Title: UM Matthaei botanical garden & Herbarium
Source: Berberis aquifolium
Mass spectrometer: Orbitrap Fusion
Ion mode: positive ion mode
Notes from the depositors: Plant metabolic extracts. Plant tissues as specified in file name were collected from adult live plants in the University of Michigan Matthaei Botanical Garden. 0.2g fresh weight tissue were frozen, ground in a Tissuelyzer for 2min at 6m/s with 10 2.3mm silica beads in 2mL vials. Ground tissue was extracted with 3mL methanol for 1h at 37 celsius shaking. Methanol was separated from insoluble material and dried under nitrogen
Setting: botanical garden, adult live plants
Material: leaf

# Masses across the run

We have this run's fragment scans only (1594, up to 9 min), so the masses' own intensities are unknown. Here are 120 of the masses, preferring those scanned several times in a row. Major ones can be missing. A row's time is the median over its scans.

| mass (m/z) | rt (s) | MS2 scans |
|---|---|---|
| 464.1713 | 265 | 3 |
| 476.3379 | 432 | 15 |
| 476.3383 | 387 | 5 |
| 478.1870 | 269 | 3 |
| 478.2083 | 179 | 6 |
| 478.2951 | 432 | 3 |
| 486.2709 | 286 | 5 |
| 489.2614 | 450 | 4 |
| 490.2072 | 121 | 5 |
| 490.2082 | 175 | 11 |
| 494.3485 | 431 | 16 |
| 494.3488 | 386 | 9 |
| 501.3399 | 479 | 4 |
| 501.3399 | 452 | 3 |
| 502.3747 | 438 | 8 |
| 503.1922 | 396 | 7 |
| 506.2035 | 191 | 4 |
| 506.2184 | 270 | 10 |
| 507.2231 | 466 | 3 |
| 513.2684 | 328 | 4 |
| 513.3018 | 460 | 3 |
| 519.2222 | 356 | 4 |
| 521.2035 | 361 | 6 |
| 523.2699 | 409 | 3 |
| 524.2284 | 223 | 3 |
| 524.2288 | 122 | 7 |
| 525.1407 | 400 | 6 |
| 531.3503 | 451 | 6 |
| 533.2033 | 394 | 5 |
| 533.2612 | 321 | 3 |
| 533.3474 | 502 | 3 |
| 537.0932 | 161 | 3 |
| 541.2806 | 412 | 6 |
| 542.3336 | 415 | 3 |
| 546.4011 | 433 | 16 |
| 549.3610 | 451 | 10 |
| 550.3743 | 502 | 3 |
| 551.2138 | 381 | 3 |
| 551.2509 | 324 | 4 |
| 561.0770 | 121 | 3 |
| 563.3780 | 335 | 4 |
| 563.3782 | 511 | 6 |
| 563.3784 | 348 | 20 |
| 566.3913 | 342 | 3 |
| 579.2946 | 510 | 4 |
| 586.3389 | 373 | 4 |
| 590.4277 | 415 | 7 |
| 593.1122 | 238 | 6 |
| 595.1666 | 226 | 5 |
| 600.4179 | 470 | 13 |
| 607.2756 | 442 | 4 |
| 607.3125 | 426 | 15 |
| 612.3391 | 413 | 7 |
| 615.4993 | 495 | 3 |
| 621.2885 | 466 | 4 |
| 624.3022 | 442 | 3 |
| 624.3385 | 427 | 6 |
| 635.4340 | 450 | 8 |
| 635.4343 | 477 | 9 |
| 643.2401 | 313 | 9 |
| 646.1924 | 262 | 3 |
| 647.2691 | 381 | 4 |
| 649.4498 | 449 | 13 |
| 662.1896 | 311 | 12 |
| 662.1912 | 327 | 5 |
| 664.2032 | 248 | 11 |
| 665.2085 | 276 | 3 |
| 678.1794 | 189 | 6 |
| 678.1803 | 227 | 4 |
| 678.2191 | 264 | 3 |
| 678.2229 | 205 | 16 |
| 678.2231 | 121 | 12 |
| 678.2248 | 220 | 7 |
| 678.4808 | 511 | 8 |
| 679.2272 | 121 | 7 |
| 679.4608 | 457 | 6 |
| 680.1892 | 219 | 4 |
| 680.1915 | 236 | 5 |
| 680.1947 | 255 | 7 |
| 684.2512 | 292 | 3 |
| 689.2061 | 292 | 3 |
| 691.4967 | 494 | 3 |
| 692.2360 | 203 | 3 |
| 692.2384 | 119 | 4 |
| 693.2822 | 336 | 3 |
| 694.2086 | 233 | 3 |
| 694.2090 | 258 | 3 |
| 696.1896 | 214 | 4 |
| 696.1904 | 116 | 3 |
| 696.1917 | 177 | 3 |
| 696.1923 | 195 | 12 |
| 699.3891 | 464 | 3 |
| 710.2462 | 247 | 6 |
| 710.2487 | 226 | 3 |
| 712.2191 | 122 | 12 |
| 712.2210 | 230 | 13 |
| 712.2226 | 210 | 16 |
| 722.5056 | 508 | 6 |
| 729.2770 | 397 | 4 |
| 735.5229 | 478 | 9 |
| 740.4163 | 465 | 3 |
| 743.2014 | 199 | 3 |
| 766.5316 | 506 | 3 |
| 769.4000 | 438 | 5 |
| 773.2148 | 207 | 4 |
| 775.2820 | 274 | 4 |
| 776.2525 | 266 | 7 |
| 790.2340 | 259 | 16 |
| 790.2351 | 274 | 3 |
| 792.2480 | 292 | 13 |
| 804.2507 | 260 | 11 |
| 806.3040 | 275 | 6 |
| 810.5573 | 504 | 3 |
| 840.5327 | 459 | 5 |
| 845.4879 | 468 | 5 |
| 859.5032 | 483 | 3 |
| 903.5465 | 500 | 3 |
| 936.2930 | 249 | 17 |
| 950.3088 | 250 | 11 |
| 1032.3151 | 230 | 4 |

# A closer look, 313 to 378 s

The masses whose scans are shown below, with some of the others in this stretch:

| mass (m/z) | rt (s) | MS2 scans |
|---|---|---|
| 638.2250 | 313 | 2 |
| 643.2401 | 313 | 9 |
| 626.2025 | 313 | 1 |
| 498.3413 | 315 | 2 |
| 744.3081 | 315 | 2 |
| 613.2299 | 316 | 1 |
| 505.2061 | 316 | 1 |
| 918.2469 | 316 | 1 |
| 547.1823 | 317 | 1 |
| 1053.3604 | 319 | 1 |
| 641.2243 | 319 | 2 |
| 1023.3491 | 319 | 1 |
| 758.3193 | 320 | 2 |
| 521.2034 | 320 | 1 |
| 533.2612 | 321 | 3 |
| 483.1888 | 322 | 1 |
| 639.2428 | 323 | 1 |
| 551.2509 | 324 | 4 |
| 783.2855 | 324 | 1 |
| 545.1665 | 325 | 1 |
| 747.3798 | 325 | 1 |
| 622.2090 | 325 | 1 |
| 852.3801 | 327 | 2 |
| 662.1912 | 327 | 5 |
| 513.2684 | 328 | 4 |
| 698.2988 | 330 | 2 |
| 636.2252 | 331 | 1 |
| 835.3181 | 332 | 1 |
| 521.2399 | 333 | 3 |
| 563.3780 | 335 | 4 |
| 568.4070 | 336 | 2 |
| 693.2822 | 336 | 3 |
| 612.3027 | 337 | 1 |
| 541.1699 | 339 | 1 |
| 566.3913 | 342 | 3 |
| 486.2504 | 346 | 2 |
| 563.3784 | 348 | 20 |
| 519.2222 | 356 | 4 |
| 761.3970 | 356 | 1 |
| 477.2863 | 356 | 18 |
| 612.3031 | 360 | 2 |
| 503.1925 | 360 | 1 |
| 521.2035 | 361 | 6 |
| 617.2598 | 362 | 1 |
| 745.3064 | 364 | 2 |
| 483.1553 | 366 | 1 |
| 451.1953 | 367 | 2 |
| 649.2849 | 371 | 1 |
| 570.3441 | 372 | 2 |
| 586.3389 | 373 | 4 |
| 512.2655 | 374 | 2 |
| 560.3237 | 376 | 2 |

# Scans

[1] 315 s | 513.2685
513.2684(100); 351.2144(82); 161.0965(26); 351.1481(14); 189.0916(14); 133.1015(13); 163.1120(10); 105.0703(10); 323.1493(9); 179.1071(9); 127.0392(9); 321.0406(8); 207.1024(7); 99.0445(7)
Low-mass fragments fit 163.1120 C11H15O+, 133.1015 C10H13+, 127.0392 C6H7O3+, 105.0703 C8H9+, 99.0445 C5H7O2+.

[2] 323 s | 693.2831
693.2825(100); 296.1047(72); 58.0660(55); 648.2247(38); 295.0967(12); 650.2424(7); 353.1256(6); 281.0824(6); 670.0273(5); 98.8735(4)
Candidate ion formulas, none certain: C28H45N4O16+, score 0.11. Precursor loses C2H7N to 648.2247. Low-mass fragments fit 58.0660 C3H8N+.

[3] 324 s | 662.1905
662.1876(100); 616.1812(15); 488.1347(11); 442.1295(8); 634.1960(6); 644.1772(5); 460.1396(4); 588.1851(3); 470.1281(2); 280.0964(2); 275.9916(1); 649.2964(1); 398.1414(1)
Level 4: C28H34F2NO15+.
Annotated peaks: 280.0964 = C17H14NO3+; 616.1812 = C27H33FO15+•; 634.1960 = C27H34F2NO14+ (CO lost); 644.1772 = C28H32F2NO14+ (H2O lost); 662.1876 = C28H34F2NO15+ (precursor)

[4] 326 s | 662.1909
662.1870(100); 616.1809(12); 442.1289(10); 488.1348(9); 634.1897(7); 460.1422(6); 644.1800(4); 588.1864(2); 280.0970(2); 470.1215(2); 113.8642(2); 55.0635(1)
Precursor loses H2O to 644.1800.

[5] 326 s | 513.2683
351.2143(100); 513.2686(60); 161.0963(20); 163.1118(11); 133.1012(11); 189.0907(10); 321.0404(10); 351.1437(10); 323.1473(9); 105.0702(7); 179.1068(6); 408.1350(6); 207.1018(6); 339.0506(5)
Precursor loses C6H10O5 to 351.2143. Low-mass fragments fit 133.1012 C10H13+, 105.0702 C8H9+.

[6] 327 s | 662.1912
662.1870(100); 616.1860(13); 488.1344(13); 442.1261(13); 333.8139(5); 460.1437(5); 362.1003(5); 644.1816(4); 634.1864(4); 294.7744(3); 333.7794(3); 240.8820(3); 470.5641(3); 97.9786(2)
Precursor loses H2O to 644.1816, CH2O2 to 616.1860.

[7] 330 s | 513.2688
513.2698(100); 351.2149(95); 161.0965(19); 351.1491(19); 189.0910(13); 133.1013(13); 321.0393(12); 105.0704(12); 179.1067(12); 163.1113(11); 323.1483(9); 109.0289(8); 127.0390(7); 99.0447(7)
Tentative composition C26H41O10+. This ion alone may not settle the call.

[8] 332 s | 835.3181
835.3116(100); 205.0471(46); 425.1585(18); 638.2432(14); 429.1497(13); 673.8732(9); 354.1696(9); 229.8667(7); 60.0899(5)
C42H52NaO16+; most likely C42H52O16 as [M+Na]+. No structure assigned.
Ranked candidates for C42H52O16 [M+Na]+: COc1cc(C(O)C(CO)Oc2c(OC)cc(C(O)C(CO)Oc3c(OC)cc(C4Oc5c(OC)cc(CCCO)cc5C4CO)cc3OC)cc2OC)ccc1O (in silico) (20%); none of these (80%)
Annotated peaks: 205.0471 = C9H10NaO4+; 354.1696 = C18H26O7+•; 429.1497 = C30H21O3+; 835.3116 = C42H52NaO16+ (precursor)

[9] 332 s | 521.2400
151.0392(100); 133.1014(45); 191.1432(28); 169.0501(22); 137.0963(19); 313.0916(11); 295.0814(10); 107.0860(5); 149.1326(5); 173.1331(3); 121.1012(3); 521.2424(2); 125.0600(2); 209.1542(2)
C27H37O10+; most likely C27H36O10 as [M+H]+. No structure assigned. Class: Tannins.
Ranked candidates for C27H36O10 [M+H]+: COc1cc(C(=O)OCC2OC(OC(C)C=CC3C(C)=CC(=O)CC3(C)C)C(O)C(O)C2O)ccc1O (in silico) (16%); none of these (84%)
Annotated peaks: 107.0860 = C8H11+; 133.1014 = C10H13+; 137.0963 = C9H13O+; 149.1326 = C11H17+; 151.0392 = C8H7O3+; 169.0501 = C8H9O4+; 191.1432 = C13H19O+; 295.0814 = C14H15O7+; 313.0916 = C14H17O8+; 521.2424 = C27H37O10+ (precursor)

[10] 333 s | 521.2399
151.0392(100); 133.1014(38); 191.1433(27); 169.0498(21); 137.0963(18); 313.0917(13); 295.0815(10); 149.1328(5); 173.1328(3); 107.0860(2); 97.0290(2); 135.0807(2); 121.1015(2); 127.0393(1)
C27H37O10+; most likely C27H36O10 as [M+H]+. No structure assigned. Class: Tannins.
Ranked candidates for C27H36O10 [M+H]+: COc1cc(C(=O)OCC2OC(OC(C)C=CC3C(C)=CC(=O)CC3(C)C)C(O)C(O)C2O)ccc1O (in silico) (16%); none of these (84%)
Annotated peaks: 133.1014 = C10H13+; 137.0963 = C9H13O+; 149.1328 = C11H17+; 151.0392 = C8H7O3+; 169.0498 = C8H9O4+; 191.1433 = C13H19O+; 295.0815 = C14H15O7+; 313.0917 = C14H17O8+

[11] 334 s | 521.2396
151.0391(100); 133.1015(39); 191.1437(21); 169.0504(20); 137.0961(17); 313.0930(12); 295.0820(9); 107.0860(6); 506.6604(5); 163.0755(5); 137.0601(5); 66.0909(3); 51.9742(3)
C27H37O10+; most likely C27H36O10 as [M+H]+. No structure assigned. Class: Tannins.
Ranked candidates for C27H36O10 [M+H]+: COc1cc(C(=O)OCC2OC(OC(C)C=CC3C(C)=CC(=O)CC3(C)C)C(O)C(O)C2O)ccc1O (in silico) (16%); none of these (84%)
Annotated peaks: 107.0860 = C8H11+; 133.1015 = C10H13+; 137.0601 = C8H9O2+; 137.0961 = C9H13O+; 151.0391 = C8H7O3+; 163.0755 = C10H11O2+; 169.0504 = C8H9O4+; 191.1437 = C13H19O+; 295.0820 = C14H15O7+; 313.0930 = C14H17O8+

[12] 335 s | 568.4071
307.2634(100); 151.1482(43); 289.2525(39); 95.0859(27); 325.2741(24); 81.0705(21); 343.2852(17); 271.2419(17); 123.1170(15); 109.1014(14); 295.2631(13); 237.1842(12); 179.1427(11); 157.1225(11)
Low-mass fragments fit 151.1482 C11H19+, 123.1170 C9H15+, 109.1014 C8H13+, 95.0859 C7H11+, 81.0705 C6H9+.

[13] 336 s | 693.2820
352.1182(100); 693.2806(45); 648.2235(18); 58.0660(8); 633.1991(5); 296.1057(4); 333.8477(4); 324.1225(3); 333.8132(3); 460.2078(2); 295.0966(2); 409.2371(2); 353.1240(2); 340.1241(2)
Precursor loses C2H7N to 648.2235. Low-mass fragments fit 58.0660 C3H8N+.

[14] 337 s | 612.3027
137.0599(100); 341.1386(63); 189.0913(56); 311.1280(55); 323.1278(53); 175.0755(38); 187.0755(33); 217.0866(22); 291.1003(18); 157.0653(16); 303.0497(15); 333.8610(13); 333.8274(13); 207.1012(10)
C30H46NO12+; most likely C30H42O12 as [M+NH4]+. No structure assigned.
Ranked candidates for C30H42O12 [M+NH4]+: CCCCOC(c1ccc(O)c(OC)c1)C1COC(c2ccc(O)c(OC)c2)C1COC1OC(CO)C(O)C(O)C1O (34%); CCCCOC(c1ccc(O)c(OC)c1)C1COC(c2ccc(OC3OC(CO)C(O)C(O)C3O)c(OC)c2)C1CO (in silico) (5%); none of these (61%)
Annotated peaks: 137.0599 = C8H9O2+; 157.0653 = C11H9O+; 175.0755 = C11H11O2+; 187.0755 = C12H11O2+; 189.0913 = C12H13O2+; 207.1012 = C12H15O3+; 217.0866 = C13H13O3+; 303.0497 = C15H11O7+; 311.1280 = C19H19O4+; 323.1278 = C20H19O4+

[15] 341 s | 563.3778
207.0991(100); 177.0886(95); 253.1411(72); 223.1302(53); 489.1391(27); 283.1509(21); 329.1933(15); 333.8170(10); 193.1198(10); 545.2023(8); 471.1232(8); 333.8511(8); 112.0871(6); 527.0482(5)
Candidate ion formulas, none certain: C27H56NaO10+, score 0.09. Low-mass fragments fit 112.0871 C5H10N3+.

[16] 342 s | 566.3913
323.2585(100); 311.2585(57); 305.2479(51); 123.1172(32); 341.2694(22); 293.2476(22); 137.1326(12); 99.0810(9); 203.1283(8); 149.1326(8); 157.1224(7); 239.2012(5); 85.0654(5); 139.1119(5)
Low-mass fragments fit 149.1326 C11H17+, 137.1326 C10H17+, 123.1172 C9H15+, 99.0810 C6H11O+.

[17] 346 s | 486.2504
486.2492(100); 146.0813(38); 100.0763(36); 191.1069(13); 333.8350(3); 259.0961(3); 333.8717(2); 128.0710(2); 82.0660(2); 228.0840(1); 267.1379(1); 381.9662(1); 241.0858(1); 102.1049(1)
Candidate ion formulas, none certain: C24H40NO7S+, score 0.09. Low-mass fragments fit 146.0813 C6H12NO3+, 100.0763 C5H10NO+.

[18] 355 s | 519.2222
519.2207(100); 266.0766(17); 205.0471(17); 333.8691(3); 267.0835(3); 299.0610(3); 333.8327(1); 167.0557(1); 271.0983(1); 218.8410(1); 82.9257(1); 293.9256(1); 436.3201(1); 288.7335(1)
Tentative composition C25H36NaO10+. A better scan would help confirm this.
Annotated peaks: 167.0557 = C5H11O6+; 205.0471 = C9H10NaO4+; 266.0766 = C11H15NaO6+•; 267.0835 = C11H16NaO6+; 271.0983 = C16H15O4+; 519.2207 = C25H36NaO10+ (precursor)

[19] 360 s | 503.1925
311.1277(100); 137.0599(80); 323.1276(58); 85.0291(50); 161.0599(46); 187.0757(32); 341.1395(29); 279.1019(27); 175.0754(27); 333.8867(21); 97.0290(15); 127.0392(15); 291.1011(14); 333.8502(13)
The ion is C26H31O10+.
Annotated peaks: 85.0291 = C4H5O2+; 97.0290 = C5H5O2+; 127.0392 = C6H7O3+; 137.0599 = C8H9O2+; 161.0599 = C10H9O2+; 175.0754 = C11H11O2+; 187.0757 = C12H11O2+; 279.1019 = C18H15O3+; 291.1011 = C19H15O3+; 311.1277 = C19H19O4+; 323.1276 = C20H19O4+; 341.1395 = C20H21O5+

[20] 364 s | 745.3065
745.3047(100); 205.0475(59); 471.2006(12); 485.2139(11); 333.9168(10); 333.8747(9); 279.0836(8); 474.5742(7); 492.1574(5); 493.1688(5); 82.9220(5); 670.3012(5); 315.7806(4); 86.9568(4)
Tentative composition C36H50NaO15+. A better scan would help confirm this.
Annotated peaks: 205.0475 = C9H10NaO4+; 279.0836 = C12H16NaO6+; 485.2139 = C25H34NaO8+; 745.3047 = C36H50NaO15+ (precursor)

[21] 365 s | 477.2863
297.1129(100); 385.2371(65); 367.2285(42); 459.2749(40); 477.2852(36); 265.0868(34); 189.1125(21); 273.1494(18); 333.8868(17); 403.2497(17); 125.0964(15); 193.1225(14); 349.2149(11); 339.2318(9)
The ion is C27H41O7+. A better scan would help confirm this.
Annotated peaks: 125.0964 = C8H13O+; 189.1125 = C9H17O4+; 193.1225 = C12H17O2+; 273.1494 = C17H21O3+; 339.2318 = C23H31O2+; 367.2285 = C24H31O3+; 385.2371 = C24H33O4+ (C3H8O3 lost); 403.2497 = C24H35O5+ (C3H6O2 lost); 459.2749 = C27H39O6+ (H2O lost); 477.2852 = C27H41O7+ (precursor)

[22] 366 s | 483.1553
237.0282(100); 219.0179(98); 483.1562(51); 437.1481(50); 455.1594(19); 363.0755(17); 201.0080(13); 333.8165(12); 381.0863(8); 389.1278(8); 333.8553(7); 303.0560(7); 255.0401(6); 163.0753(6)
Candidate ion formulas, none certain: C19H33O10P2+, score 0.12. Precursor loses CO to 455.1594.

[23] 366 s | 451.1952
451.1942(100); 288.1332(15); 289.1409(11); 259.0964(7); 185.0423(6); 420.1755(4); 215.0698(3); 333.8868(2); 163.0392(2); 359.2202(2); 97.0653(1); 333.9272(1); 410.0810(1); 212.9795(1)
Tentatively CCCCOCC=Cc1cc(OC)c(OC2OC(CO)C(O)C(O)C2O)c(OC)c1 or a related isomer (C21H32O9, [M+Na]+). Class: Organooxygen compounds. A better scan would help confirm this.
Annotated peaks: 97.0653 = C6H9O+; 163.0392 = C9H7O3+; 185.0423 = C6H10NaO5+; 215.0698 = C13H11O3+; 288.1332 = C15H21NaO4+•; 289.1409 = C15H22NaO4+; 420.1755 = C20H29NaO8+•; 451.1942 = C21H32NaO9+ (precursor)

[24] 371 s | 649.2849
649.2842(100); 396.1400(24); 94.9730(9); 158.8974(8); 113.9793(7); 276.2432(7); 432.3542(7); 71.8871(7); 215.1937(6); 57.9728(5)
Tentative composition C31H46NaO13+. This ion alone may not settle the call.

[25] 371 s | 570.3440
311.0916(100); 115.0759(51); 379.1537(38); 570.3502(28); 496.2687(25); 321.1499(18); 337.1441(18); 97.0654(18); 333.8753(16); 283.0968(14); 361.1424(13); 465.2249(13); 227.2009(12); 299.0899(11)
Low-mass fragments fit 115.0759 C6H11O2+, 97.0654 C6H9O+.

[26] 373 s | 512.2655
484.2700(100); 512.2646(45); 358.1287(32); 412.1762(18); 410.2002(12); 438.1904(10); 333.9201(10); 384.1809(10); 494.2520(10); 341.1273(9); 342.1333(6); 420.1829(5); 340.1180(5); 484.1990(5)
Candidate ion formulas, none certain: C29H38NO7+, score 0.88. Top candidate: [M+H]+ of C29H37NO7. Assuming C29H38NO7+: peaks explained: 494.2520 C29H36NO6+, 484.2700 C28H38NO6+, 438.1904 C25H28NO6+, 412.1762 C23H26NO6+, 384.1809 C22H26NO5+, 358.1287 C19H20NO6+, 342.1333 C19H20NO5+, 340.1180 C19H18NO5+. Precursor loses CO to 484.2700.

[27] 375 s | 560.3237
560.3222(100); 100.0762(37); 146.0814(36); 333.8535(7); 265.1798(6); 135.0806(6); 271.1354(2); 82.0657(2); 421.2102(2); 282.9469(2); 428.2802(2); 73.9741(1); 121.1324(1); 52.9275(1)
Candidate ion formulas, none certain: C31H46NO8+, score 0.16; C28H50NO8S+, score 0.15. Low-mass fragments fit 146.0814 C6H12NO3+, 135.0806 C9H11O+, 100.0762 C5H10NO+, 82.0657 C5H8N+.

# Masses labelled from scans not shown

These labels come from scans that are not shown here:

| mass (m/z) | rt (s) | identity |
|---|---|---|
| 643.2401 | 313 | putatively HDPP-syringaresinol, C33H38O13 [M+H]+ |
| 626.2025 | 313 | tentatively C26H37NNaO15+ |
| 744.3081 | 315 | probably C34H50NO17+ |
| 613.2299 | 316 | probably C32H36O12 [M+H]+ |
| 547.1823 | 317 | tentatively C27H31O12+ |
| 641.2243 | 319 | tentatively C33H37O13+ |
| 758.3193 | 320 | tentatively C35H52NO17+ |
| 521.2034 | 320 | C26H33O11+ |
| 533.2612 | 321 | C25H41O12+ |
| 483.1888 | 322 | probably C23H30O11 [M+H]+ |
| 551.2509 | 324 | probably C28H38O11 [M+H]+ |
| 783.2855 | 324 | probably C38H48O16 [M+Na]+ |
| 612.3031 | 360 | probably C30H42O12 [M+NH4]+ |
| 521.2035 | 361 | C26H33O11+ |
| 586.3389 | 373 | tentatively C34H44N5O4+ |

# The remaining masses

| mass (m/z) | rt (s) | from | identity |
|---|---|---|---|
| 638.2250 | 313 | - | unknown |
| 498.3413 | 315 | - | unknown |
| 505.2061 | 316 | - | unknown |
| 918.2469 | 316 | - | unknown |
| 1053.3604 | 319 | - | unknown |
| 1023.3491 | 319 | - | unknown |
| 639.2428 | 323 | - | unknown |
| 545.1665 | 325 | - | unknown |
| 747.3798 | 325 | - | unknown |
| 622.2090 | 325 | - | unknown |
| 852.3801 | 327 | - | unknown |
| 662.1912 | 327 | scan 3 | C28H34F2NO15+ |
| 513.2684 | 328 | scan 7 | tentatively C26H41O10+ |
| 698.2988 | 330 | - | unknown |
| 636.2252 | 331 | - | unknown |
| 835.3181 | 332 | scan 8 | probably C42H52O16 [M+Na]+ |
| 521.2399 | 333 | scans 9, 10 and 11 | probably C27H36O10 [M+H]+ |
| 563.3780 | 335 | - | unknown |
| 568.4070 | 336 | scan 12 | unknown |
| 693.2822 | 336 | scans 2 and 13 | unknown |
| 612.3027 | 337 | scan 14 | probably C30H42O12 [M+NH4]+ |
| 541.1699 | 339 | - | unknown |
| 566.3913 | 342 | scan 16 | unknown |
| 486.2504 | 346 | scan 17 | unknown |
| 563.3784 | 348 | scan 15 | unknown |
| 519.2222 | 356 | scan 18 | tentatively C25H36NaO10+ |
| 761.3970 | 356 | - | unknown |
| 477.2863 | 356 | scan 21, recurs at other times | probably C27H41O7+ (perhaps background, or a peak's tail) |
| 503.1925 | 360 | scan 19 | C26H31O10+ |
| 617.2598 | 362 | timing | probably [M+Na]+ of the molecule that gives 612.3031 (C30H42O12) |
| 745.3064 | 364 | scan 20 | tentatively C36H50NaO15+ |
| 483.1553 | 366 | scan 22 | unknown |
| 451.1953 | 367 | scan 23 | tentatively CCCCOCC=Cc1cc(OC)c(OC2OC(CO)C(O)C(O)C2O)c(OC)c1 or an isomer, C21H32O9 [M+Na]+ |
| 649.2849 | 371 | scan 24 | tentatively C31H46NaO13+ |
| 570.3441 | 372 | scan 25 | unknown |
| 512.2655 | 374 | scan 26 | unknown |
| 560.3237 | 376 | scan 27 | unknown |

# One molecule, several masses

- At 360 s, 2 masses probably come from one molecule, C30H42O12: 612.3031 [M+NH4]+ and 617.2598 [M+Na]+.